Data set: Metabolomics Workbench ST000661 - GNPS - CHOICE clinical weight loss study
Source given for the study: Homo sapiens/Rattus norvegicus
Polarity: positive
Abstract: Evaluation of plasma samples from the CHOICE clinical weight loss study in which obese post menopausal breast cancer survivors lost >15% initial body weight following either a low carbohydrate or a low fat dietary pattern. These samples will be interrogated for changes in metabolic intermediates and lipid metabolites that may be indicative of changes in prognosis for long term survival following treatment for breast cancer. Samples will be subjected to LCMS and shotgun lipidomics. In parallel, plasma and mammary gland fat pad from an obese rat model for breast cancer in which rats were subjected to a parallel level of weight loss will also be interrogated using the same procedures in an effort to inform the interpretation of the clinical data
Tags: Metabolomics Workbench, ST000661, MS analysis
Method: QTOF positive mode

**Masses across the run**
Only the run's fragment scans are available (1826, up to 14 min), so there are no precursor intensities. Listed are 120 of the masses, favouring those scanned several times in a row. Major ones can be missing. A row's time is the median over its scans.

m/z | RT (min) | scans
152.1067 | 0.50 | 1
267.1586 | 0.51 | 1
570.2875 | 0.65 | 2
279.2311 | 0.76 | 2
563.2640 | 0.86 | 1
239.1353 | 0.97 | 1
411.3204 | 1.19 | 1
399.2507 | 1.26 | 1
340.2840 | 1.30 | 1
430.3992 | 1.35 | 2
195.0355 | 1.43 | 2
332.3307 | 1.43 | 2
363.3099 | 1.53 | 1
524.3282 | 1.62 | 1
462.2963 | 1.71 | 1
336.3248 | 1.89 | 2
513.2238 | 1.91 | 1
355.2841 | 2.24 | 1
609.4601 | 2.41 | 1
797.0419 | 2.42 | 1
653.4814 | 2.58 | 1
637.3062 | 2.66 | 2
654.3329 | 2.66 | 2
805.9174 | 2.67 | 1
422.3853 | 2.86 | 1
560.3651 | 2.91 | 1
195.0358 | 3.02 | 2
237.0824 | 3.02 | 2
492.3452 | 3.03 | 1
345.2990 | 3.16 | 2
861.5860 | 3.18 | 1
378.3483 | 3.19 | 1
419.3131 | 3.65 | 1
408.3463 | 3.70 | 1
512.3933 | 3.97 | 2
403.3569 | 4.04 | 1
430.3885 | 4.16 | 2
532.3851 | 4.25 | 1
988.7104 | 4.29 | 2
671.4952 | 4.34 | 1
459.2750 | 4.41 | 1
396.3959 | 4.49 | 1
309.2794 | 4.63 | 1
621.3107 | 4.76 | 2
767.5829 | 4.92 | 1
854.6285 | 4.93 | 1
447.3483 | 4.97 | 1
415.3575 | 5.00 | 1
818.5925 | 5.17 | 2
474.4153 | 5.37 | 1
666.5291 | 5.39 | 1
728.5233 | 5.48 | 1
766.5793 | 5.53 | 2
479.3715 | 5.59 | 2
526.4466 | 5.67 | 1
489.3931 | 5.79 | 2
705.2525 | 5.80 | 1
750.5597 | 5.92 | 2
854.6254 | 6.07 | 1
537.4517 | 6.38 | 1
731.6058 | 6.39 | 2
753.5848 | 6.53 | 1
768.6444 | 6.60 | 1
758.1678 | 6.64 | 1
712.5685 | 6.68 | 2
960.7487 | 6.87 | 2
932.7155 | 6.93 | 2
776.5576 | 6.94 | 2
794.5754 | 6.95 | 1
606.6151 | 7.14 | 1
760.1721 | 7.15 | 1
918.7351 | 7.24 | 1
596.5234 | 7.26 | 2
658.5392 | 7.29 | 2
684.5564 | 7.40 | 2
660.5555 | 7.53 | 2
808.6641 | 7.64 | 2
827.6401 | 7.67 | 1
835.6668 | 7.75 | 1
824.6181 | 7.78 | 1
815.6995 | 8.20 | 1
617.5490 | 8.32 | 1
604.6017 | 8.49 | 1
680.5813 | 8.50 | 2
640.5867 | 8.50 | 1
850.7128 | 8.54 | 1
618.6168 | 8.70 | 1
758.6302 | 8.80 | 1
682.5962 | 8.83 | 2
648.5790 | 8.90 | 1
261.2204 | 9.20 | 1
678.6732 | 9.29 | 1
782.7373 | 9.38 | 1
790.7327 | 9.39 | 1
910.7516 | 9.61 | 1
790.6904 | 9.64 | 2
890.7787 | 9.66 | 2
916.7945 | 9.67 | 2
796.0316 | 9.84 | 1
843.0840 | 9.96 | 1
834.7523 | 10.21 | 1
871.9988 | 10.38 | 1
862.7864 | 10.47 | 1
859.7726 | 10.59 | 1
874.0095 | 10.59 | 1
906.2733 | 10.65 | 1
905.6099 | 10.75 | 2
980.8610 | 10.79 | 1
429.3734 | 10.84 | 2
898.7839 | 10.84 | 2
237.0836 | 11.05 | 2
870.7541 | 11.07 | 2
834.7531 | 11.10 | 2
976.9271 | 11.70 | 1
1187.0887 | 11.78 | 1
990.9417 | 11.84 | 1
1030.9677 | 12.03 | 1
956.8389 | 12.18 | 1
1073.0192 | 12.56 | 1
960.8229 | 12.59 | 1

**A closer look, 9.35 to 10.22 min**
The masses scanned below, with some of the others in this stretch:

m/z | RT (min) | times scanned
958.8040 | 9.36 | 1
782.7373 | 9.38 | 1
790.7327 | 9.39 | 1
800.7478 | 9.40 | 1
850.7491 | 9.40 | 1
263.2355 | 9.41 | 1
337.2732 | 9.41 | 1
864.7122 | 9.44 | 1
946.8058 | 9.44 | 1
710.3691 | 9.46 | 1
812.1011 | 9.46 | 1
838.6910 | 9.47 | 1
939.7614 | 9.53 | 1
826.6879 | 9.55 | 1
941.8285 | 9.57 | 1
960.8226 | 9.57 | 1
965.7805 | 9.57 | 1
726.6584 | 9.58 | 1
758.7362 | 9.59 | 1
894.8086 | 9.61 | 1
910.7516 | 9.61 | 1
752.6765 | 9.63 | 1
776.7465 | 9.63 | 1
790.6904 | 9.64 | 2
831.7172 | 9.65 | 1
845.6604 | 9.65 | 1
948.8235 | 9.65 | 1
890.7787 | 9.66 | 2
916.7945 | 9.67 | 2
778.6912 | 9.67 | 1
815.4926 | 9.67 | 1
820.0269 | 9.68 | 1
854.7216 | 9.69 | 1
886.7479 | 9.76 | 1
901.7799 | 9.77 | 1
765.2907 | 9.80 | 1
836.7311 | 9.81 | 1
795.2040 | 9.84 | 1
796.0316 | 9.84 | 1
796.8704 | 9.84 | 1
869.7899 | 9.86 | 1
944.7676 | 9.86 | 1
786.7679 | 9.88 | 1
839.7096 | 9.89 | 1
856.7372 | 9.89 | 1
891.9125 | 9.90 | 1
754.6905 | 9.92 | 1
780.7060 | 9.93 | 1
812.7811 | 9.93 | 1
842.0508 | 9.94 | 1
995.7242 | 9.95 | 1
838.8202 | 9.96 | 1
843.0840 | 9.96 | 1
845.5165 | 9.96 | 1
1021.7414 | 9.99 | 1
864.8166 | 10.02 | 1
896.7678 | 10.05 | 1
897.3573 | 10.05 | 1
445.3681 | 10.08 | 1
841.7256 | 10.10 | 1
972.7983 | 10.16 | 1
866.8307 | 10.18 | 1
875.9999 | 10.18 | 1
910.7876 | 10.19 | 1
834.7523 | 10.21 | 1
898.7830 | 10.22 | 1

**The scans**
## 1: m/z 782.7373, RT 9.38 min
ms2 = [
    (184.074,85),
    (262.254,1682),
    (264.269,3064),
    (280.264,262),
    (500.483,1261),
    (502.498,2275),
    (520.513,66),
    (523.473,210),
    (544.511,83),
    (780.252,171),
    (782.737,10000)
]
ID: C52H96NO3+; most likely C52H95NO3 as [M+H]+. No structure assigned. Estimated probability 0.75.
Assigned peaks: m/z 262.254 C18H32N+; m/z 264.269 C18H34N+; m/z 280.264 C18H34NO+; m/z 500.483 C34H62NO+; m/z 502.498 C34H64NO+; m/z 782.737 C52H96NO3+ (precursor)

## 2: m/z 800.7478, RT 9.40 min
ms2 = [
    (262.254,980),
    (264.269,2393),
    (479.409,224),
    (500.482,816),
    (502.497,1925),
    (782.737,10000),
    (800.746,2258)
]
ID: C52H98NO4+; most likely C52H97NO4 as [M+H]+. No structure assigned. Estimated probability 0.89.
Assigned peaks: m/z 262.254 C18H32N+; m/z 264.269 C18H34N+; m/z 500.482 C34H62NO+; m/z 502.497 C34H64NO+; m/z 782.737 C52H96NO3+ (loss of H2O); m/z 800.746 C52H98NO4+ (precursor)
Candidates for C52H97NO4 [M+H]+, with the chance of each: 18% CCCCCC=CCC=CCCCCCCCC(=O)OCC(NC(=O)CCCCCCCCCCCCCCC)C(O)C=CCCCCCCCCCCCCC (in silico); 82% not listed

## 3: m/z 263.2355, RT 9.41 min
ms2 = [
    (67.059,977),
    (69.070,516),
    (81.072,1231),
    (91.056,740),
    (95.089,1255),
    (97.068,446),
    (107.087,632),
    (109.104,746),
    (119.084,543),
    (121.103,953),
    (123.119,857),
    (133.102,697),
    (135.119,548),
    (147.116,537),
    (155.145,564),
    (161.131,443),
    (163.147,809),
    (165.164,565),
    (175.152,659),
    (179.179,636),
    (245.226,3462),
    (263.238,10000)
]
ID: Mass differences fit H2O to 245.226. Fragments with one fitting formula: 165.164 C12H21+, 147.116 C11H15+, 69.070 C5H9+.

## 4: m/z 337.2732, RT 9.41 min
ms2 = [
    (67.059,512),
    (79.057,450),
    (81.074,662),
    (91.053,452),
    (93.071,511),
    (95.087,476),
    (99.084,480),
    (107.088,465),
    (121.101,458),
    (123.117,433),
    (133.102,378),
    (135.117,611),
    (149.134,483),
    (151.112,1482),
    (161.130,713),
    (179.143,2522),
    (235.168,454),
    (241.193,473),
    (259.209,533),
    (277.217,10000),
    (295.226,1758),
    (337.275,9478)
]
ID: Composition C21H37O3+; not identified further. May be an in-source fragment. Estimated probability 0.99.
Assigned peaks: m/z 121.101 C9H13+; m/z 123.117 C9H15+; m/z 135.117 C10H15+; m/z 151.112 C10H15O+; m/z 179.143 C12H19O+; m/z 235.168 C15H23O2+; m/z 277.217 C18H29O2+ (loss of C3H8O); m/z 295.226 C18H31O3+ (loss of C3H6); m/z 337.275 C21H37O3+ (precursor)

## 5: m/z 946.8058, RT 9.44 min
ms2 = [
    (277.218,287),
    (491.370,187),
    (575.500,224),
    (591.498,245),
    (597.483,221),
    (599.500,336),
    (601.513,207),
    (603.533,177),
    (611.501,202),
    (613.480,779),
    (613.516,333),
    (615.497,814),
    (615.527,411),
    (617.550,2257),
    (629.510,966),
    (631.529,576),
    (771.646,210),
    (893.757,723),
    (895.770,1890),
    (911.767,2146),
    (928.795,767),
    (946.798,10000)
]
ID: Mass differences fit H2O to 928.795, H2O + NH3 to 911.767.

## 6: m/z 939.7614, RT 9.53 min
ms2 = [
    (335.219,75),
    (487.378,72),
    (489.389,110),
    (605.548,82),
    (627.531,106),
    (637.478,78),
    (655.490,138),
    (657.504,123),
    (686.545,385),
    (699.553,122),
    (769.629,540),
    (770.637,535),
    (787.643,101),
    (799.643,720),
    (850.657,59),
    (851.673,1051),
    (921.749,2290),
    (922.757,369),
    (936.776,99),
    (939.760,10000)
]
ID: Ion formula probably C57H104NaO8+.
Assigned peaks: m/z 489.389 C29H54NaO4+; m/z 655.490 C39H68NaO6+; m/z 657.504 C39H70NaO6+; m/z 769.629 C47H86NaO6+; m/z 770.637 C47H87NaO6+•; m/z 851.673 C52H92NaO7+ (loss of C5H12O); m/z 921.749 C57H102NaO7+ (loss of H2O); m/z 922.757 C57H103NaO7+•; m/z 939.760 C57H104NaO8+ (precursor)

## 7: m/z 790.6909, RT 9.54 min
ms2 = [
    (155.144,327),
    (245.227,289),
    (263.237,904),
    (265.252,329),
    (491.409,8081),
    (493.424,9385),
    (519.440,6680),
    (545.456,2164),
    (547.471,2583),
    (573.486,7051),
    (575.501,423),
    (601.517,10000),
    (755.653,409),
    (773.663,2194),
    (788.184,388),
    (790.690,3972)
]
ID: Level 3: TG 46:3 | C49H88O6 | [M+NH4]+.
Assigned peaks: m/z 263.237 C18H31O+; m/z 491.409 C31H55O4+; m/z 493.424 C31H57O4+; m/z 519.440 C33H59O4+; m/z 545.456 C35H61O4+; m/z 547.471 C35H63O4+; m/z 573.486 C37H65O4+; m/z 575.501 C37H67O4+; m/z 601.517 C39H69O4+; m/z 755.653 C49H87O5+ (loss of H2O + NH3); m/z 773.663 C49H89O6+ (loss of NH3); m/z 790.690 C49H92NO6+ (precursor)

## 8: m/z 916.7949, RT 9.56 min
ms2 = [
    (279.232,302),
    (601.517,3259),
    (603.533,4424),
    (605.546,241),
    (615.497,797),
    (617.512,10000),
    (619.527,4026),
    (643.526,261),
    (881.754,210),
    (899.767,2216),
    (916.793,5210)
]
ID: C57H106NO7+; most likely C57H102O7 as [M+NH4]+. No structure assigned. Estimated probability 0.98.
Assigned peaks: m/z 601.517 C39H69O4+; m/z 603.533 C39H71O4+; m/z 615.497 C39H67O5+; m/z 617.512 C39H69O5+; m/z 619.527 C39H71O5+; m/z 899.767 C57H103O7+ (loss of NH3); m/z 916.793 C57H106NO7+ (precursor)

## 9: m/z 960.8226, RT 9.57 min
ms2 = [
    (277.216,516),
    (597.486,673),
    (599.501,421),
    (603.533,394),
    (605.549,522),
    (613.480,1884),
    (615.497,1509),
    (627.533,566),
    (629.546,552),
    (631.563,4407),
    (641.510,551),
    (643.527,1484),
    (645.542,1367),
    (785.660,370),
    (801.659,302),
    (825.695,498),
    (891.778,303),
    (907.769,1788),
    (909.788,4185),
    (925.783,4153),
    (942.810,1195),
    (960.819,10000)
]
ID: Ion formula probably C59H110NO8+. Estimated probability 0.87. Class: Glycerolipids.
Assigned peaks: m/z 277.216 C18H29O2+; m/z 599.501 C39H67O4+; m/z 603.533 C39H71O4+; m/z 605.549 C39H73O4+; m/z 615.497 C39H67O5+; m/z 627.533 C41H71O4+; m/z 631.563 C41H75O4+; m/z 643.527 C41H71O5+; m/z 645.542 C41H73O5+; m/z 801.659 C50H89O7+; m/z 925.783 C59H105O7+ (loss of H2O + NH3); m/z 942.810 C59H108NO7+ (loss of H2O); m/z 960.819 C59H110NO8+ (precursor)

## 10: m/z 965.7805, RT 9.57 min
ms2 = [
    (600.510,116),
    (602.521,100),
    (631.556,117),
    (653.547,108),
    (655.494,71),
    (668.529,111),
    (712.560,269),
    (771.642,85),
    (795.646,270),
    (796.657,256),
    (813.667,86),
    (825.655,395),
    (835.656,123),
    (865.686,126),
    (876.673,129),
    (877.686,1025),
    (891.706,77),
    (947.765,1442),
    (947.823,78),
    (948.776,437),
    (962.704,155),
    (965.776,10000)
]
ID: Ion formula probably C59H106NaO8+.
Assigned peaks: m/z 653.547 C41H74NaO4+; m/z 825.655 C50H90NaO7+; m/z 865.686 C53H94NaO7+; m/z 877.686 C54H94NaO7+ (loss of C5H12O); m/z 891.706 C55H96NaO7+ (loss of C4H10O); m/z 947.765 C59H104NaO7+ (loss of H2O); m/z 948.776 C59H105NaO7+•; m/z 965.776 C59H106NaO8+ (precursor)

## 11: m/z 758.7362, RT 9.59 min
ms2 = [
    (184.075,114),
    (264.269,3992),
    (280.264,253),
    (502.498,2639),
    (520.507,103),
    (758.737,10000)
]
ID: Ranked ion formulas (unconfirmed): C50H96NO3+, score 0.86. Assuming C50H96NO3+: fragments: 502.498 C34H64NO+, 280.264 C18H34NO+, 264.269 C18H34N+.

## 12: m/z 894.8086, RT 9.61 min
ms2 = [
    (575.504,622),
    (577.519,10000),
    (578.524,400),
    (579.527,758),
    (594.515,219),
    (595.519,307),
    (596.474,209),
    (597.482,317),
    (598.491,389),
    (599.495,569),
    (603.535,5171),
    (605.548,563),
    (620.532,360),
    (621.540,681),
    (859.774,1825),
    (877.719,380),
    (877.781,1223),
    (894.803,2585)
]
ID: Ion formula probably C55H108NO7+.
Assigned peaks: m/z 577.519 C37H69O4+; m/z 605.548 C39H73O4+; m/z 859.774 C55H103O6+ (loss of H2O + NH3); m/z 877.781 C55H105O7+ (loss of NH3); m/z 894.803 C55H108NO7+ (precursor)

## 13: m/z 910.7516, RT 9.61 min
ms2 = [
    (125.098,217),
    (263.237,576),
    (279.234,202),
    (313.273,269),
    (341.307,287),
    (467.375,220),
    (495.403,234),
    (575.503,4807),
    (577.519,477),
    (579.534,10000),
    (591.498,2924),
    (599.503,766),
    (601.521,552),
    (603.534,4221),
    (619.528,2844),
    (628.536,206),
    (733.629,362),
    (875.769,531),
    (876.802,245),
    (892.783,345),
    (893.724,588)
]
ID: Ion formula probably C57H100NO7+.
Assigned peaks: m/z 263.237 C18H31O+; m/z 575.503 C37H67O4+; m/z 577.519 C37H69O4+; m/z 579.534 C37H71O4+; m/z 591.498 C37H67O5+; m/z 599.503 C39H67O4+; m/z 601.521 C39H69O4+; m/z 603.534 C39H71O4+; m/z 619.528 C39H71O5+; m/z 893.724 C57H97O7+ (loss of NH3)

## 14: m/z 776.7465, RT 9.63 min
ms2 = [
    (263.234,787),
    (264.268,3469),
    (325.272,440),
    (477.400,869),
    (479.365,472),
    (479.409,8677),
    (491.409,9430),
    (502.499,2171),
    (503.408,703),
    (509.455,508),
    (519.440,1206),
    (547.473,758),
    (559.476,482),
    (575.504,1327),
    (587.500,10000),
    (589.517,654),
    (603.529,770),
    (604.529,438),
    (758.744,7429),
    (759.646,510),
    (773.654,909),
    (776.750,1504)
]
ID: Composition C50H98NO4+; not identified further. This scan alone may not settle the call.

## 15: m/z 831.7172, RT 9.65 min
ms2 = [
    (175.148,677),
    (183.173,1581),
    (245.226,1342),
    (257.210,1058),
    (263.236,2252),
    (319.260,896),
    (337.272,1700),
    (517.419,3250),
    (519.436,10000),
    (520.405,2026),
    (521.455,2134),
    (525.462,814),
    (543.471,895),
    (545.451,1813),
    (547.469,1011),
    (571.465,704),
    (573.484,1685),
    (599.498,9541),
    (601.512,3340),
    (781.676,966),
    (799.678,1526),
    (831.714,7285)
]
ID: Ion formula probably C51H95N2O6+. This ion alone may not settle the call. Estimated probability 0.58.
Assigned peaks: m/z 175.148 C13H19+; m/z 245.226 C18H29+; m/z 257.210 C15H29O3+; m/z 263.236 C18H31O+; m/z 319.260 C16H35N2O4+; m/z 337.272 C21H37O3+; m/z 517.419 C28H57N2O6+; m/z 519.436 C28H59N2O6+; m/z 525.462 C31H61N2O4+; m/z 543.471 C31H63N2O5+; m/z 545.451 C30H61N2O6+; m/z 547.469 C30H63N2O6+; m/z 571.465 C32H63N2O6+; m/z 573.484 C32H65N2O6+; m/z 599.498 C34H67N2O6+; m/z 601.512 C34H69N2O6+; m/z 831.714 C51H95N2O6+ (precursor)

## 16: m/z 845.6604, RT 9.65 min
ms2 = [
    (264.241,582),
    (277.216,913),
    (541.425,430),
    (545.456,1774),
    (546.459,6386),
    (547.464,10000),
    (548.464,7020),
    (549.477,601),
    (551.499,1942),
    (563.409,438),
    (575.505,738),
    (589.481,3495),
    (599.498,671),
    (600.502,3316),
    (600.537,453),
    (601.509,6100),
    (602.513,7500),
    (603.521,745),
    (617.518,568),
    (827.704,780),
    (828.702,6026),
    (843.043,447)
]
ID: Composition C53H90NaO6+; not identified further. This ion alone may not settle the call.

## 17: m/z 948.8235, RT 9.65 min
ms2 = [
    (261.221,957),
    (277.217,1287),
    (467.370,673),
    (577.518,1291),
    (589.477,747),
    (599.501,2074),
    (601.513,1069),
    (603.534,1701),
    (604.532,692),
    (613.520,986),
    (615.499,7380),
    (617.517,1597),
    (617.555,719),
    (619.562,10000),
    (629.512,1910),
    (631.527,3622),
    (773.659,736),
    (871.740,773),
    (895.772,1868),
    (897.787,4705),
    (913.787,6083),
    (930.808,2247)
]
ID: Ion formula probably C58H110NO8+.

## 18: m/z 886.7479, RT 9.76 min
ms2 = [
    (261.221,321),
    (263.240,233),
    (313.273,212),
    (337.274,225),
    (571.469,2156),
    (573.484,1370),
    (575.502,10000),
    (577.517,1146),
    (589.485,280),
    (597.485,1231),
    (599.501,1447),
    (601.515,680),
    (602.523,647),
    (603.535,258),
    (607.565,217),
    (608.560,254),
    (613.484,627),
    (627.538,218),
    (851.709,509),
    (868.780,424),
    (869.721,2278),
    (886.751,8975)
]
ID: Ion formula probably C55H100NO7+.
Assigned peaks: m/z 571.469 C37H63O4+; m/z 575.502 C37H67O4+; m/z 577.517 C37H69O4+; m/z 597.485 C39H65O4+; m/z 599.501 C39H67O4+; m/z 613.484 C39H65O5+; m/z 851.709 C55H95O6+ (loss of H2O + NH3); m/z 869.721 C55H97O7+ (loss of NH3); m/z 886.751 C55H100NO7+ (precursor)

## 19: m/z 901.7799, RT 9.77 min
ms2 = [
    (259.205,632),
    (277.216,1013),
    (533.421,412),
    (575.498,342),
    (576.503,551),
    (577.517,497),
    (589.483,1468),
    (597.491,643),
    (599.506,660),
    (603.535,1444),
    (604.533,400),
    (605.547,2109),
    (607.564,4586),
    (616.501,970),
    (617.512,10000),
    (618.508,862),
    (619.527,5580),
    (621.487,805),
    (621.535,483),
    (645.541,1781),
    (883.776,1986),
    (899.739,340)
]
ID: Ion formula probably C57H105O7+.
Assigned peaks: m/z 259.205 C18H27O+; m/z 277.216 C18H29O2+; m/z 533.421 C33H57O5+; m/z 577.517 C37H69O4+; m/z 589.483 C37H65O5+; m/z 599.506 C39H67O4+; m/z 603.535 C39H71O4+; m/z 605.547 C39H73O4+; m/z 607.564 C39H75O4+; m/z 617.512 C39H69O5+; m/z 619.527 C39H71O5+; m/z 883.776 C57H103O6+ (loss of H2O)

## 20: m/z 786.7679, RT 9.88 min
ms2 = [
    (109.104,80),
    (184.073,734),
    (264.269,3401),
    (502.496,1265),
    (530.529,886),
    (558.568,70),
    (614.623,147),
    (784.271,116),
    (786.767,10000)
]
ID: Ion formula probably C52H100NO3+. Estimated probability 0.65.
Assigned peaks: m/z 264.269 C18H34N+; m/z 502.496 C34H64NO+; m/z 530.529 C36H68NO+; m/z 614.623 C42H80NO+; m/z 786.767 C52H100NO3+ (precursor)
Candidates for C52H101NO4 [M+H-H2O]+, with the chance of each: 14% CCCCCCCCCCCCCC=CC(O)C(COC(=O)CCCCCCCCCCCCCCCCC)NC(=O)CCCCCCCCCCCCCCC; 7% CCCCCCCCCCCCCC=CC(O)C(COC(=O)CCCCCCCCCCCCCCC)NC(=O)CCCCCCCCCCCCCCCCC; 79% not listed

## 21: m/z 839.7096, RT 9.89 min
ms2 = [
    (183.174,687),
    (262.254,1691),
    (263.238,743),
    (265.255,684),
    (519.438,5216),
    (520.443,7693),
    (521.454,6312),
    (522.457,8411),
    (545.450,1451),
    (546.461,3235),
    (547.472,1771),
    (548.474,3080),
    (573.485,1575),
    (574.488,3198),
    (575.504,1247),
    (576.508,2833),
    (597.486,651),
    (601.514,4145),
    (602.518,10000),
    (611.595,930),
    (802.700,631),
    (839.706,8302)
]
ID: Ion formula probably C54H95O6+.

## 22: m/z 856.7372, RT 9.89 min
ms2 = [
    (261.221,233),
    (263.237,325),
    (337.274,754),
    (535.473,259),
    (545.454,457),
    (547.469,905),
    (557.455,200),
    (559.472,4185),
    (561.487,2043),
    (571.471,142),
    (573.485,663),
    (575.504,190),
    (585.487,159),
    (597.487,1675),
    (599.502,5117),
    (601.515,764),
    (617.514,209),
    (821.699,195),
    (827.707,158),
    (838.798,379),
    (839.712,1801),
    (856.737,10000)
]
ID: Lipid: TG 51:5 (C54H94O6, [M+NH4]+). Only the total of carbons and double bonds is known.
Assigned peaks: m/z 261.221 C18H29O+; m/z 263.237 C18H31O+; m/z 337.274 C21H37O3+; m/z 535.473 C34H63O4+; m/z 545.454 C35H61O4+; m/z 547.469 C35H63O4+; m/z 559.472 C36H63O4+; m/z 561.487 C36H65O4+; m/z 573.485 C37H65O4+; m/z 597.487 C39H65O4+; m/z 599.502 C39H67O4+; m/z 617.514 C39H69O5+; m/z 839.712 C54H95O6+ (loss of NH3); m/z 856.737 C54H98NO6+ (precursor)

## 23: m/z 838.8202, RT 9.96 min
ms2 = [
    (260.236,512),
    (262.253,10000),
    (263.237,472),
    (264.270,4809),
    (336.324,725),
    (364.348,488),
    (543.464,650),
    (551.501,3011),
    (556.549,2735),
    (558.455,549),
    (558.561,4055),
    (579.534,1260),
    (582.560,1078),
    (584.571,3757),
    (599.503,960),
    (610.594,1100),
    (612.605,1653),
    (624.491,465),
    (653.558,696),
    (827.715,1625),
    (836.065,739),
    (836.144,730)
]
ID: Ion formula probably C53H108NO5+. Estimated probability 0.79.
Assigned peaks: m/z 260.236 C18H30N+; m/z 262.253 C18H32N+; m/z 263.237 C18H31O+; m/z 264.270 C18H34N+; m/z 336.324 C22H42NO+

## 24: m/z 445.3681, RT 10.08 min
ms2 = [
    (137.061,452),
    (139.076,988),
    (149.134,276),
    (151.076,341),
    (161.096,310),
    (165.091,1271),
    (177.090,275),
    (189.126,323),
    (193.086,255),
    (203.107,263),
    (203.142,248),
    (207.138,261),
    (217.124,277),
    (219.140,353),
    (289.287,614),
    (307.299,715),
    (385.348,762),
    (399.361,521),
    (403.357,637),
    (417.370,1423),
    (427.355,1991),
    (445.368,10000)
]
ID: Composition C29H49O3+; not identified further. Estimated probability 0.98.
Assigned peaks: m/z 139.076 C8H11O2+; m/z 151.076 C9H11O2+; m/z 161.096 C11H13O+; m/z 165.091 C10H13O2+; m/z 177.090 C11H13O2+; m/z 193.086 C11H13O3+; m/z 203.107 C13H15O2+; m/z 207.138 C13H19O2+; m/z 217.124 C14H17O2+; m/z 307.299 C21H39O+; m/z 385.348 C27H45O+ (loss of C2H4O2); m/z 399.361 C28H47O+ (loss of CH2O2); m/z 403.357 C27H47O2+ (loss of C2H2O); m/z 427.355 C29H47O2+ (loss of H2O); m/z 445.368 C29H49O3+ (precursor)

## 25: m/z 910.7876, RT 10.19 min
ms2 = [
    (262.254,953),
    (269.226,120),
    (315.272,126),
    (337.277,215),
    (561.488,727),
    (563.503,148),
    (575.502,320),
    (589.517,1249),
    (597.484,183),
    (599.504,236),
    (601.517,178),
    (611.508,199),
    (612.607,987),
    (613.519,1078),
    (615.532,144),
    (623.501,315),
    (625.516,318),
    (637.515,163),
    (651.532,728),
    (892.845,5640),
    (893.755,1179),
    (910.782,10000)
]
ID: Composition C58H104NO6+; not identified further. Estimated probability 0.99. Class: Glycerolipids.
Assigned peaks: m/z 262.254 C18H32N+; m/z 561.488 C36H65O4+; m/z 575.502 C37H67O4+; m/z 589.517 C38H69O4+; m/z 599.504 C39H67O4+; m/z 612.607 C42H78NO+; m/z 613.519 C40H69O4+; m/z 623.501 C41H67O4+; m/z 625.516 C41H69O4+; m/z 651.532 C43H71O4+; m/z 893.755 C58H101O6+ (loss of NH3); m/z 910.782 C58H104NO6+ (precursor)

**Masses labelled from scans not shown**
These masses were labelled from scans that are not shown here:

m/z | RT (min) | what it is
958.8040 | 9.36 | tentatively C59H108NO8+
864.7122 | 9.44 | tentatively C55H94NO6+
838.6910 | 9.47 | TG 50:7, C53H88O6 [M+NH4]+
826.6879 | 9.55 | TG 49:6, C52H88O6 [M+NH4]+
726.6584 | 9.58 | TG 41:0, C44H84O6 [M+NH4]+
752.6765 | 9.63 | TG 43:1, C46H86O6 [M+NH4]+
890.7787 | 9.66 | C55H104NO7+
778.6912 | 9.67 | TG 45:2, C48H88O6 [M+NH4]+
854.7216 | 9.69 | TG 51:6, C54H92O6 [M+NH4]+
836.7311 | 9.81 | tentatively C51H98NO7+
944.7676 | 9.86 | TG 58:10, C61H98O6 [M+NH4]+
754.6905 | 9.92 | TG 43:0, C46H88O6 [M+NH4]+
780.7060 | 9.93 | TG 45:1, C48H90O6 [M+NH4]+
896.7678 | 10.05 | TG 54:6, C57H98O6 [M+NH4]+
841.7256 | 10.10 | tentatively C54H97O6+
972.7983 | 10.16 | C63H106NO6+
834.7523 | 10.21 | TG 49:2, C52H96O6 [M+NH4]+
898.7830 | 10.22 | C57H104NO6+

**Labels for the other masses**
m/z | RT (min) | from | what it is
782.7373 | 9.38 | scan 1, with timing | probably [M+H-H2O]+ of the molecule that gives 800.7478 (C52H97NO4)
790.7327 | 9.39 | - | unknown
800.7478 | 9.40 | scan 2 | probably C52H97NO4 [M+H]+
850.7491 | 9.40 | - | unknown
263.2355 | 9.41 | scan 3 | unknown
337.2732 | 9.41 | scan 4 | C21H37O3+
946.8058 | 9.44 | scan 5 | unknown
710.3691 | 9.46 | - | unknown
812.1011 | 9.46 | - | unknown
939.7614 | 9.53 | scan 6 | tentatively C57H104NaO8+
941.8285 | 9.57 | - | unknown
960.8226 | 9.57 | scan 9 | tentatively C59H110NO8+
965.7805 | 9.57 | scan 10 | tentatively C59H106NaO8+
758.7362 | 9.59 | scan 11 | unknown
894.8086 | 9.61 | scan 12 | tentatively C55H108NO7+
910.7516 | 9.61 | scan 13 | tentatively C57H100NO7+
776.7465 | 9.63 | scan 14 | probably C50H98NO4+
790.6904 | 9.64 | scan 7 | TG 46:3, C49H88O6 [M+NH4]+
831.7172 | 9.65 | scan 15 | tentatively C51H95N2O6+
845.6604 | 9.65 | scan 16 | probably C53H90NaO6+
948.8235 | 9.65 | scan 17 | tentatively C58H110NO8+
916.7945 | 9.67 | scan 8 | probably C57H102O7 [M+NH4]+
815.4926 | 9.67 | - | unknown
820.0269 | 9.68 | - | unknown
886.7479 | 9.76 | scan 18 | tentatively C55H100NO7+
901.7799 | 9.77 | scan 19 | tentatively C57H105O7+
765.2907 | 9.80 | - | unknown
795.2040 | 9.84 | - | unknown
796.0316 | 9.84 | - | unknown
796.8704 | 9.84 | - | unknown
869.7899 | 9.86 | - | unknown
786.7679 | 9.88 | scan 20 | tentatively C52H100NO3+
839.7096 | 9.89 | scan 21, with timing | probably [M+H]+ of the molecule that gives 856.7372 (TG 51:5)
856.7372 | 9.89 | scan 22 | TG 51:5, C54H94O6 [M+NH4]+
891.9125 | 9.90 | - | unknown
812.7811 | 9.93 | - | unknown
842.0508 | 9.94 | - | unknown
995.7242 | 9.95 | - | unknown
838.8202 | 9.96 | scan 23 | tentatively C53H108NO5+
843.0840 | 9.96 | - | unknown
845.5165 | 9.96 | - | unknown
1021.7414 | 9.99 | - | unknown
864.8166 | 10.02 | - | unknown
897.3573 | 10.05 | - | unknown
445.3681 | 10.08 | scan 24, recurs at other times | C29H49O3+ (perhaps background, or a peak's tail)
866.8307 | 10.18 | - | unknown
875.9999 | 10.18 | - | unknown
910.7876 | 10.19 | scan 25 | C58H104NO6+

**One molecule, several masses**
- At 9.40 min, 2 masses probably come from one molecule, C52H97NO4: 800.7478 [M+H]+ and 782.7373 [M+H-H2O]+.
- At 9.89 min, 2 masses probably come from one molecule, TG 51:5 (C54H94O6): 856.7372 [M+NH4]+ and 839.7096 [M+H]+.